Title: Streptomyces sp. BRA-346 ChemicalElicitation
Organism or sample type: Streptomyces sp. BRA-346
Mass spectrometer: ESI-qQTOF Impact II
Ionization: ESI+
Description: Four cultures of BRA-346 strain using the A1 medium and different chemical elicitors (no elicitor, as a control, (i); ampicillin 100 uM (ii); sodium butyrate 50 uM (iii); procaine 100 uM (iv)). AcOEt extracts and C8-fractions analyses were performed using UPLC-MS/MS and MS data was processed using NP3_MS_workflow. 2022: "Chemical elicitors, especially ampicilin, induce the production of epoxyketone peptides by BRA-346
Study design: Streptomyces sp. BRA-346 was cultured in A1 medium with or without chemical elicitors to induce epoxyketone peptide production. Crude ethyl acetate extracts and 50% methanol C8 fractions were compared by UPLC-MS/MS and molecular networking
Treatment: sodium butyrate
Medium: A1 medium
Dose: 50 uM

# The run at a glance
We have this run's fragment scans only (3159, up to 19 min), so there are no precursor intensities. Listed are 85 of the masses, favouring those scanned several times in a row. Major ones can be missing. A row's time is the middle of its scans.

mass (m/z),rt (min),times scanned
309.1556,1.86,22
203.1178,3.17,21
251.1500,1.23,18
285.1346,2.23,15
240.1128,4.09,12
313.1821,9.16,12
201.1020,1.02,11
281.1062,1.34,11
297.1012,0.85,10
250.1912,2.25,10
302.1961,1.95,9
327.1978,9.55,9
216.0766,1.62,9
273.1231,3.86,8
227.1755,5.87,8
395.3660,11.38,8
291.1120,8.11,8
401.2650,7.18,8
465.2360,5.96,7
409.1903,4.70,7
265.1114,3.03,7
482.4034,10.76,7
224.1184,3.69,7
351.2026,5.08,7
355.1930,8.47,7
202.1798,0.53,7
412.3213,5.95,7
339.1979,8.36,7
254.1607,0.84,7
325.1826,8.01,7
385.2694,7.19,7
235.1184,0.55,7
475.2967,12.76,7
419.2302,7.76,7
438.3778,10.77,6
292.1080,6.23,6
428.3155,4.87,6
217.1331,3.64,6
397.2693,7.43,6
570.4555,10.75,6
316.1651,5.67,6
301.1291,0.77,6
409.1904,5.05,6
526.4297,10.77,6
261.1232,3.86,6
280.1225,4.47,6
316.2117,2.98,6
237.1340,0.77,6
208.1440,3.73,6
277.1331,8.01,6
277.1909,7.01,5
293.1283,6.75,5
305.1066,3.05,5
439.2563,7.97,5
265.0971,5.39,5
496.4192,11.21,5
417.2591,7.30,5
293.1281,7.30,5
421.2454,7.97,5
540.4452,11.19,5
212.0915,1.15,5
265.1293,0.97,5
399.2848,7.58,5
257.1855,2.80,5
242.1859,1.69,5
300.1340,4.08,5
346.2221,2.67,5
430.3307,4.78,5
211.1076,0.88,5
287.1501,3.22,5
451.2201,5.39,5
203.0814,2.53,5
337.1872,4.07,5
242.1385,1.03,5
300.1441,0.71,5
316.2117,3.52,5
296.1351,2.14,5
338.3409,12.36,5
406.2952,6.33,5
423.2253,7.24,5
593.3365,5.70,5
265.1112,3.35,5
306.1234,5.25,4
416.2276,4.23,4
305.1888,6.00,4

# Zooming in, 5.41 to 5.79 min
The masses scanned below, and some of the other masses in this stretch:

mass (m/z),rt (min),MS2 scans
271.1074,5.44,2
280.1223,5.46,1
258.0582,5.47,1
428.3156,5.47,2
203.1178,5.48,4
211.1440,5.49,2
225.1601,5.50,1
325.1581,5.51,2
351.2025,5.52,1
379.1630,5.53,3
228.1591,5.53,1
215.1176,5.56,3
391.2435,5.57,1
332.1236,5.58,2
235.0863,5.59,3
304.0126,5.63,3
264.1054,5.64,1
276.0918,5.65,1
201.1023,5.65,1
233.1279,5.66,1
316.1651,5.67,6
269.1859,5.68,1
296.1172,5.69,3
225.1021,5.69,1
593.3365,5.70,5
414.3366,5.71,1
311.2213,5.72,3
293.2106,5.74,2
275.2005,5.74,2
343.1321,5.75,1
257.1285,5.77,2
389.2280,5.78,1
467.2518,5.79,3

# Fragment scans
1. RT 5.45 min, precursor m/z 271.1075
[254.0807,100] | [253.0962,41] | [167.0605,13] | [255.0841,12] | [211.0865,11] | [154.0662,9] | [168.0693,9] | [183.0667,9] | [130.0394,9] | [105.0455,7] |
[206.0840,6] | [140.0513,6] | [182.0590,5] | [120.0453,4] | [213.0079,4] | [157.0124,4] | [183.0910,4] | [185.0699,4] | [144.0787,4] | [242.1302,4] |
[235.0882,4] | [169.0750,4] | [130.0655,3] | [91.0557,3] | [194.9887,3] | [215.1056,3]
Ion C15H15N2O3+, likely [M+H]+ of C15H14N2O3; structure open. (p = 0.88).
Peak assignments:
  254.0807 C15H12NO3+ loss of NH3
  253.0962 C15H13N2O2+ loss of H2O
  211.0865 C13H11N2O+ loss of C2H4O2
  182.0590 C12H8NO+ loss of C3H7NO2
  167.0605 C11H7N2+
  120.0453 C7H6NO+
  105.0455 C6H5N2+
Candidates for C15H14N2O3 [M+H]+, with the chance of each:
  COc1cc(C2NC(=O)c3ccccc3N2)ccc1O 13%
  COc1cccc(C2NC(=O)c3ccccc3N2)c1O 5%
  something else 82%

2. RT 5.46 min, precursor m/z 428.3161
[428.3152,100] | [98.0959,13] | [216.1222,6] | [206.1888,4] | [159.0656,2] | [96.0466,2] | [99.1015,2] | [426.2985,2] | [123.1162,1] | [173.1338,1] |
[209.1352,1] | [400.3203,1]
Ion formula probably C27H42NO3+.

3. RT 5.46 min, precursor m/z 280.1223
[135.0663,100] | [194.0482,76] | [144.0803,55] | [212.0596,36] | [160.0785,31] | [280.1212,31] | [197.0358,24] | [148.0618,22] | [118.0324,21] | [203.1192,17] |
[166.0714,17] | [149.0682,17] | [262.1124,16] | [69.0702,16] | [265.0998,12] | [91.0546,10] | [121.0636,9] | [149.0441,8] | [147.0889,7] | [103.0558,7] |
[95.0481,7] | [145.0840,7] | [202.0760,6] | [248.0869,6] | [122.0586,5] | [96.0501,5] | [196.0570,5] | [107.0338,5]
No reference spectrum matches. No formula scored well. Mass differences fit H2O to 262.1124, C5H8 to 212.0596. Low-mass fragments fit 144.0803 C10H10N+, 91.0546 C7H7+, 69.0702 C5H9+.

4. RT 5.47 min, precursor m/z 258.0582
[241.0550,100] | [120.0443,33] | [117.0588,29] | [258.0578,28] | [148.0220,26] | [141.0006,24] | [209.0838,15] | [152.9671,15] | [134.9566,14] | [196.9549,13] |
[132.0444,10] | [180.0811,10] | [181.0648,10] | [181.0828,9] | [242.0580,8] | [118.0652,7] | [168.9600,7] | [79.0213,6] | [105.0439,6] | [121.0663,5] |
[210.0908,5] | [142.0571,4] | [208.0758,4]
Ion C14H12NO2S+, likely [M+H]+ of C14H11NO2S; structure open. (p = 0.73).
Peak assignments:
  258.0578 precursor
  241.0550 C14H11NOS+•
  210.0908 C14H12NO+ loss of OS
  209.0838 C14H11NO+•
  208.0758 C14H10NO+ loss of H2OS
  181.0648 C13H9O+ loss of CH3NOS
  180.0811 C13H10N+ loss of CH2O2S
  148.0220 C8H6NS+
  141.0006 C6H5O2S+
  132.0444 C8H6NO+
  120.0443 C7H6NO+
  118.0652 C8H8N+
Candidates for C14H11NO2S [M+H]+, with the chance of each:
  1-(Phenylsulfonyl)-1H-indole, O=S(=O)(c1ccccc1)n1ccc2ccccc21 44%
  something else 56%

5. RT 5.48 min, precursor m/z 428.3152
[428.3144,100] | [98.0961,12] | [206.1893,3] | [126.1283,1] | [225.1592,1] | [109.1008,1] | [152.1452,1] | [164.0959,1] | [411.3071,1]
Ion C27H42NO3+, likely [M+H]+ of C27H41NO3; structure open. (p = 0.87).
Peak assignments:
  428.3144 precursor
  206.1893 C14H24N+
  126.1283 C8H16N+
  109.1008 C8H13+
  98.0961 C6H12N+
Candidates for C27H41NO3 [M+H]+, with the chance of each:
  Peimisine, CC1=C2CC3C(CC(=O)C4CC(O)CCC43C)C2CCC12OC1CC(C)CNC1C2C 12%
  CC1CCC2C(C)C3CCC4(O)C(CC5C4CC(=O)C4CC(=O)CCC45C)C3CN2C1 5%
  something else 83%

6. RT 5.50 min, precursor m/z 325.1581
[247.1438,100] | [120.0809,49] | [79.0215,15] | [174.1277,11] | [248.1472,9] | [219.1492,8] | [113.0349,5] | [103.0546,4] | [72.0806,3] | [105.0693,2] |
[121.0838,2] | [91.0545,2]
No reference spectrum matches. Ranked ion formulas (unconfirmed): C16H25N2O3S+, score 0.62. The first would be C16H24N2O3S as [M+H]+. Under C16H25N2O3S+: fragment formulas: 247.1438 C14H19N2O2+, 219.1492 C13H19N2O+, 174.1277 C12H16N+, 120.0809 C8H10N+, 113.0349 C4H5N2O2+, 79.0215 C2H7OS+.

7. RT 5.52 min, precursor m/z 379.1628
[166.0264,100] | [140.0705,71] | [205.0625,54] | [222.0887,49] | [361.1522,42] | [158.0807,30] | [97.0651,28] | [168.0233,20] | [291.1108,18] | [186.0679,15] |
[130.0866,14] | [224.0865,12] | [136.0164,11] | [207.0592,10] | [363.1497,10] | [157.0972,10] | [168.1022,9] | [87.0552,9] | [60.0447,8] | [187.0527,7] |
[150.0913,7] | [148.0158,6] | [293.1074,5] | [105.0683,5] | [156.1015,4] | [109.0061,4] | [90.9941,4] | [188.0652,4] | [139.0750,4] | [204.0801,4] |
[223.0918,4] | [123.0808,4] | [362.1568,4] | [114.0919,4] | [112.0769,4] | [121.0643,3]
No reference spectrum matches. Ranked ion formulas (unconfirmed): C20H24N2NaO4+, score 0.11. Mass differences fit H2O to 361.1522. Low-mass fragments fit 157.0972 C7H13N2O2+, 150.0913 C9H12NO+, 130.0866 C6H12NO2+, 97.0651 C6H9O+, 87.0552 C3H7N2O+, 60.0447 C2H6NO+.

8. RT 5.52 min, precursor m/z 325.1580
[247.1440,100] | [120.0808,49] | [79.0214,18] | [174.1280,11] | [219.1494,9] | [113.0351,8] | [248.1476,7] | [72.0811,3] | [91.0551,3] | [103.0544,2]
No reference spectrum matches. Ranked ion formulas (unconfirmed): C16H25N2O3S+, score 0.81. The first would be C16H24N2O3S as [M+H]+. Under C16H25N2O3S+: peaks explained: 247.1440 C14H19N2O2+, 219.1494 C13H19N2O+, 174.1280 C12H16N+, 120.0808 C8H10N+, 113.0351 C4H5N2O2+, 79.0214 C2H7OS+.

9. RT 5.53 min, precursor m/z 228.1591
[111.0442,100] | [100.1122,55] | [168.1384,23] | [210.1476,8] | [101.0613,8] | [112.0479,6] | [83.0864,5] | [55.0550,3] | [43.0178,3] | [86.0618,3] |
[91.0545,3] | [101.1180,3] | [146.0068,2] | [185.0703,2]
Ion C12H22NO3+, likely [M+H]+ of C12H21NO3; structure open. (p = 0.72).
Peak assignments:
  168.1384 C10H18NO+ loss of C2H4O2
  111.0442 C6H7O2+
  100.1122 C6H14N+
  83.0864 C6H11+
Candidates for C12H21NO3 [M+H]+, with the chance of each:
  C=CCCCCNC(=O)CCCCC(=O)O (in silico) 9%
  6-(cyclohexylamino)-6-oxohexanoic acid, O=C(O)CCCCC(=O)NC1CCCCC1 6%
  something else 85%

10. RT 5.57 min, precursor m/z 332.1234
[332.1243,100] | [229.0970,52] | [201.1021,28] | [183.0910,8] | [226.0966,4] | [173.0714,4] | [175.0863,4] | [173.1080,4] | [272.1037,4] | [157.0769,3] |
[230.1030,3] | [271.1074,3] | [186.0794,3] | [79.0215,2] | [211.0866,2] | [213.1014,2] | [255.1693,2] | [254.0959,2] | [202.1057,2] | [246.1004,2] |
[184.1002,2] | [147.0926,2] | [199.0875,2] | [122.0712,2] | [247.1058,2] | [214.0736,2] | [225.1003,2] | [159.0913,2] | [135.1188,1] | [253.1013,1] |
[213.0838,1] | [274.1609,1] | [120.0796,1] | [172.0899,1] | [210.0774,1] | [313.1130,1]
Ion C16H18N3O5+, likely [M+H]+ of C16H17N3O5; structure open. (p = 0.74).
Peak assignments:
  332.1243 precursor
  272.1037 C14H14N3O3+ loss of C2H4O2
  271.1074 C15H15N2O3+ loss of CH3NO2
  229.0970 C13H13N2O2+
  226.0966 C13H12N3O+
  213.1014 C13H13N2O+
  211.0866 C13H11N2O+
  201.1021 C12H13N2O+
  183.0910 C12H11N2+
  175.0863 C10H11N2O+
  173.1080 C11H13N2+
  173.0714 C10H9N2O+
  157.0769 C10H9N2+

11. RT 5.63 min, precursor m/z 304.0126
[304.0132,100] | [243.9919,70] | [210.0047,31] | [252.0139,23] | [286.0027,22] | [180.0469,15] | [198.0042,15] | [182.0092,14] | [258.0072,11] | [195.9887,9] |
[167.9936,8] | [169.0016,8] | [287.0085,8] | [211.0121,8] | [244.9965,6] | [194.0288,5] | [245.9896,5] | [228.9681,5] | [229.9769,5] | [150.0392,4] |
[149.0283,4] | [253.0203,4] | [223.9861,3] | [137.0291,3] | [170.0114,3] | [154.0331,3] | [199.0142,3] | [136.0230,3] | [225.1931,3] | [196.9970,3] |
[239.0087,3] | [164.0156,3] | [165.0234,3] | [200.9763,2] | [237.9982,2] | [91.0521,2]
Ion C11H14NO3S3+, likely [M+H]+ of C11H13NO3S3; structure open. (p = 0.77).
Peak assignments:
  304.0132 precursor
  286.0027 C11H12NO2S3+ loss of H2O
  258.0072 C10H12NOS3+ loss of CH2O2
  252.0139 C11H10NO2S2+
  243.9919 C9H10NOS3+ loss of C2H4O2
  229.9769 C8H8NOS3+ loss of C3H6O2
  223.9861 C6H10NO2S3+ loss of C5H4O
  211.0121 C9H9NOS2+•
  210.0047 C9H8NOS2+ loss of C2H6O2S
  198.0042 C8H8NOS2+
  195.9887 C8H6NOS2+
  182.0092 C8H8NS2+
  180.0469 C9H10NOS+
  169.0016 C7H7NS2+•
  167.9936 C7H6NS2+

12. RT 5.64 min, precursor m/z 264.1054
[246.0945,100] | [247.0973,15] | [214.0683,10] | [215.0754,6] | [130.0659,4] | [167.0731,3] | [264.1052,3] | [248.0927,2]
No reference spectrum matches. Ranked ion formulas (unconfirmed): C14H18NO2S+, score 0.85. The first would be C14H17NO2S as [M+H]+. Under C14H18NO2S+: assigned ions: 246.0945 C14H16NOS+, 214.0683 C13H12NS+. Mass differences fit H2O to 246.0945.

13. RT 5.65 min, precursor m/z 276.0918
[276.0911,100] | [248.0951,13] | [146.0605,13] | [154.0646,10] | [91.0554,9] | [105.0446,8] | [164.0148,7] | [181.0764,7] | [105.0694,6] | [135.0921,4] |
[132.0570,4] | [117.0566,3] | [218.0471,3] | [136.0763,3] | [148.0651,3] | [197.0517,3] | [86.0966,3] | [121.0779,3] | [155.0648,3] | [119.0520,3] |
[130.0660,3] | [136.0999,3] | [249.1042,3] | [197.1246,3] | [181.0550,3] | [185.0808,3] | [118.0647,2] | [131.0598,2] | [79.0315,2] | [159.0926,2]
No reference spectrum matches. No formula scored well. Low-mass fragments fit 136.0763 C8H10NO+, 131.0598 C8H7N2+, 105.0446 C6H5N2+, 86.0966 C5H12N+. Commonly read as 136.0763 (tyrosine immonium), 86.0966 (leucine or isoleucine immonium), though other structures fit.

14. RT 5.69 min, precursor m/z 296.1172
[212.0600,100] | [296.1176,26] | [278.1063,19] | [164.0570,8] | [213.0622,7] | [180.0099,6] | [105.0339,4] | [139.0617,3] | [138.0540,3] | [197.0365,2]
Ion formula probably C12H18N5O2S+. (p = 0.57).
Peak assignments:
  296.1176 precursor
  278.1063 C12H16N5OS+ loss of H2O
  212.0600 C7H10N5OS+ loss of C5H8O
  164.0570 C6H6N5O+
  105.0339 C7H5O+

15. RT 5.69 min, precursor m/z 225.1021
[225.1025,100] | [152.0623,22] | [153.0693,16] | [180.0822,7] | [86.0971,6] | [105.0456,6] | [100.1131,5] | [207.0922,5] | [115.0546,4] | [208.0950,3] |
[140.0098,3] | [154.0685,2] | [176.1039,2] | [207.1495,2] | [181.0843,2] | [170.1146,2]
Ion formula probably C14H13N2O+. (p = 0.90).
Peak assignments:
  225.1025 precursor
  207.0922 C14H11N2+ loss of H2O
  153.0693 C12H9+ loss of C2H4N2O
  152.0623 C12H8+•
  115.0546 C9H7+
  105.0456 C6H5N2+

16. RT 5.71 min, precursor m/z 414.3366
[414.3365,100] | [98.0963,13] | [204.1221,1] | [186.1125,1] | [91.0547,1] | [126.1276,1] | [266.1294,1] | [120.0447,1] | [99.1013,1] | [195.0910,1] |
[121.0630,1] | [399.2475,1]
Ion formula probably C27H44NO2+. (p = 0.78).
Peak assignments:
  414.3365 precursor
  126.1276 C8H16N+
  120.0447 C7H6NO+
  98.0963 C6H12N+
  91.0547 C7H7+
Candidates for C27H43NO2 [M+H]+, with the chance of each:
  Veralkamine, CC1CCC(C(C)C2(C)C3=CCC4C(CC=C5CC(O)CCC54C)C3CC2O)NC1 42%
  Ziebeimine, CC1CCC2C(C)C3=C(CN2C1)C1CC2C(CC(O)C4CC(O)CCC42C)C1CC3 10%
  CC1CCCC(CCC2C(C)C(OCc3ccccc3)C(C)C3CC(C)(C)OC23)N1 3%
  something else 45%

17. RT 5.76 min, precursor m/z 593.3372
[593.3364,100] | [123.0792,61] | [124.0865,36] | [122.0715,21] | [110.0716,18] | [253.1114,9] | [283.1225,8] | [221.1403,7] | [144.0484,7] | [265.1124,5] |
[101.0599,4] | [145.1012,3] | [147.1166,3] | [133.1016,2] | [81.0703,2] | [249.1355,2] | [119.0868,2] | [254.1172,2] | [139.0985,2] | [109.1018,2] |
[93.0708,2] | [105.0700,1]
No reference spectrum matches. No formula scored well. Low-mass fragments fit 124.0865 C6H10N3+, 101.0599 C5H9O2+.

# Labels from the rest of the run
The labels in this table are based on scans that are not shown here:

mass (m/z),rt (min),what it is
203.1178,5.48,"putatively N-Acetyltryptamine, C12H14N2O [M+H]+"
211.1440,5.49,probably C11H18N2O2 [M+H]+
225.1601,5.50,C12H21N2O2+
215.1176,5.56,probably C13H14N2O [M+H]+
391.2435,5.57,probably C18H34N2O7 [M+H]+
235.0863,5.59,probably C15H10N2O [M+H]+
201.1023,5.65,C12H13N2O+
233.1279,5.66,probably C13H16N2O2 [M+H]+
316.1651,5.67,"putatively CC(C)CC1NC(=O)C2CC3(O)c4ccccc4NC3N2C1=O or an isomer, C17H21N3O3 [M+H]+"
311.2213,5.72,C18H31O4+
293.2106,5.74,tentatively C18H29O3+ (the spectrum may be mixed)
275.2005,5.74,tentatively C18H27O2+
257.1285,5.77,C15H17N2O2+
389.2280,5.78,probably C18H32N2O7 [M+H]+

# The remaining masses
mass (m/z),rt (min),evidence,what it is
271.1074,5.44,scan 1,probably C15H14N2O3 [M+H]+
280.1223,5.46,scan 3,unassigned
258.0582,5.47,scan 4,probably C14H11NO2S [M+H]+
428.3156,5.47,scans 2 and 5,probably C27H41NO3 [M+H]+
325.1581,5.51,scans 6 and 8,unassigned
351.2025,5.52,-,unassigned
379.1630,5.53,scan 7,unassigned
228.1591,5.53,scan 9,probably C12H21NO3 [M+H]+
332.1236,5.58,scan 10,probably C16H17N3O5 [M+H]+
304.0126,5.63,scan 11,probably C11H13NO3S3 [M+H]+
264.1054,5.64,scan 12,unassigned
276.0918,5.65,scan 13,unassigned
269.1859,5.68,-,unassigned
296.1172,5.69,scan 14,tentatively C12H18N5O2S+
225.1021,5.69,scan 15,tentatively C14H13N2O+
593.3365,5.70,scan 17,unassigned
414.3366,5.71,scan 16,tentatively C27H44NO2+
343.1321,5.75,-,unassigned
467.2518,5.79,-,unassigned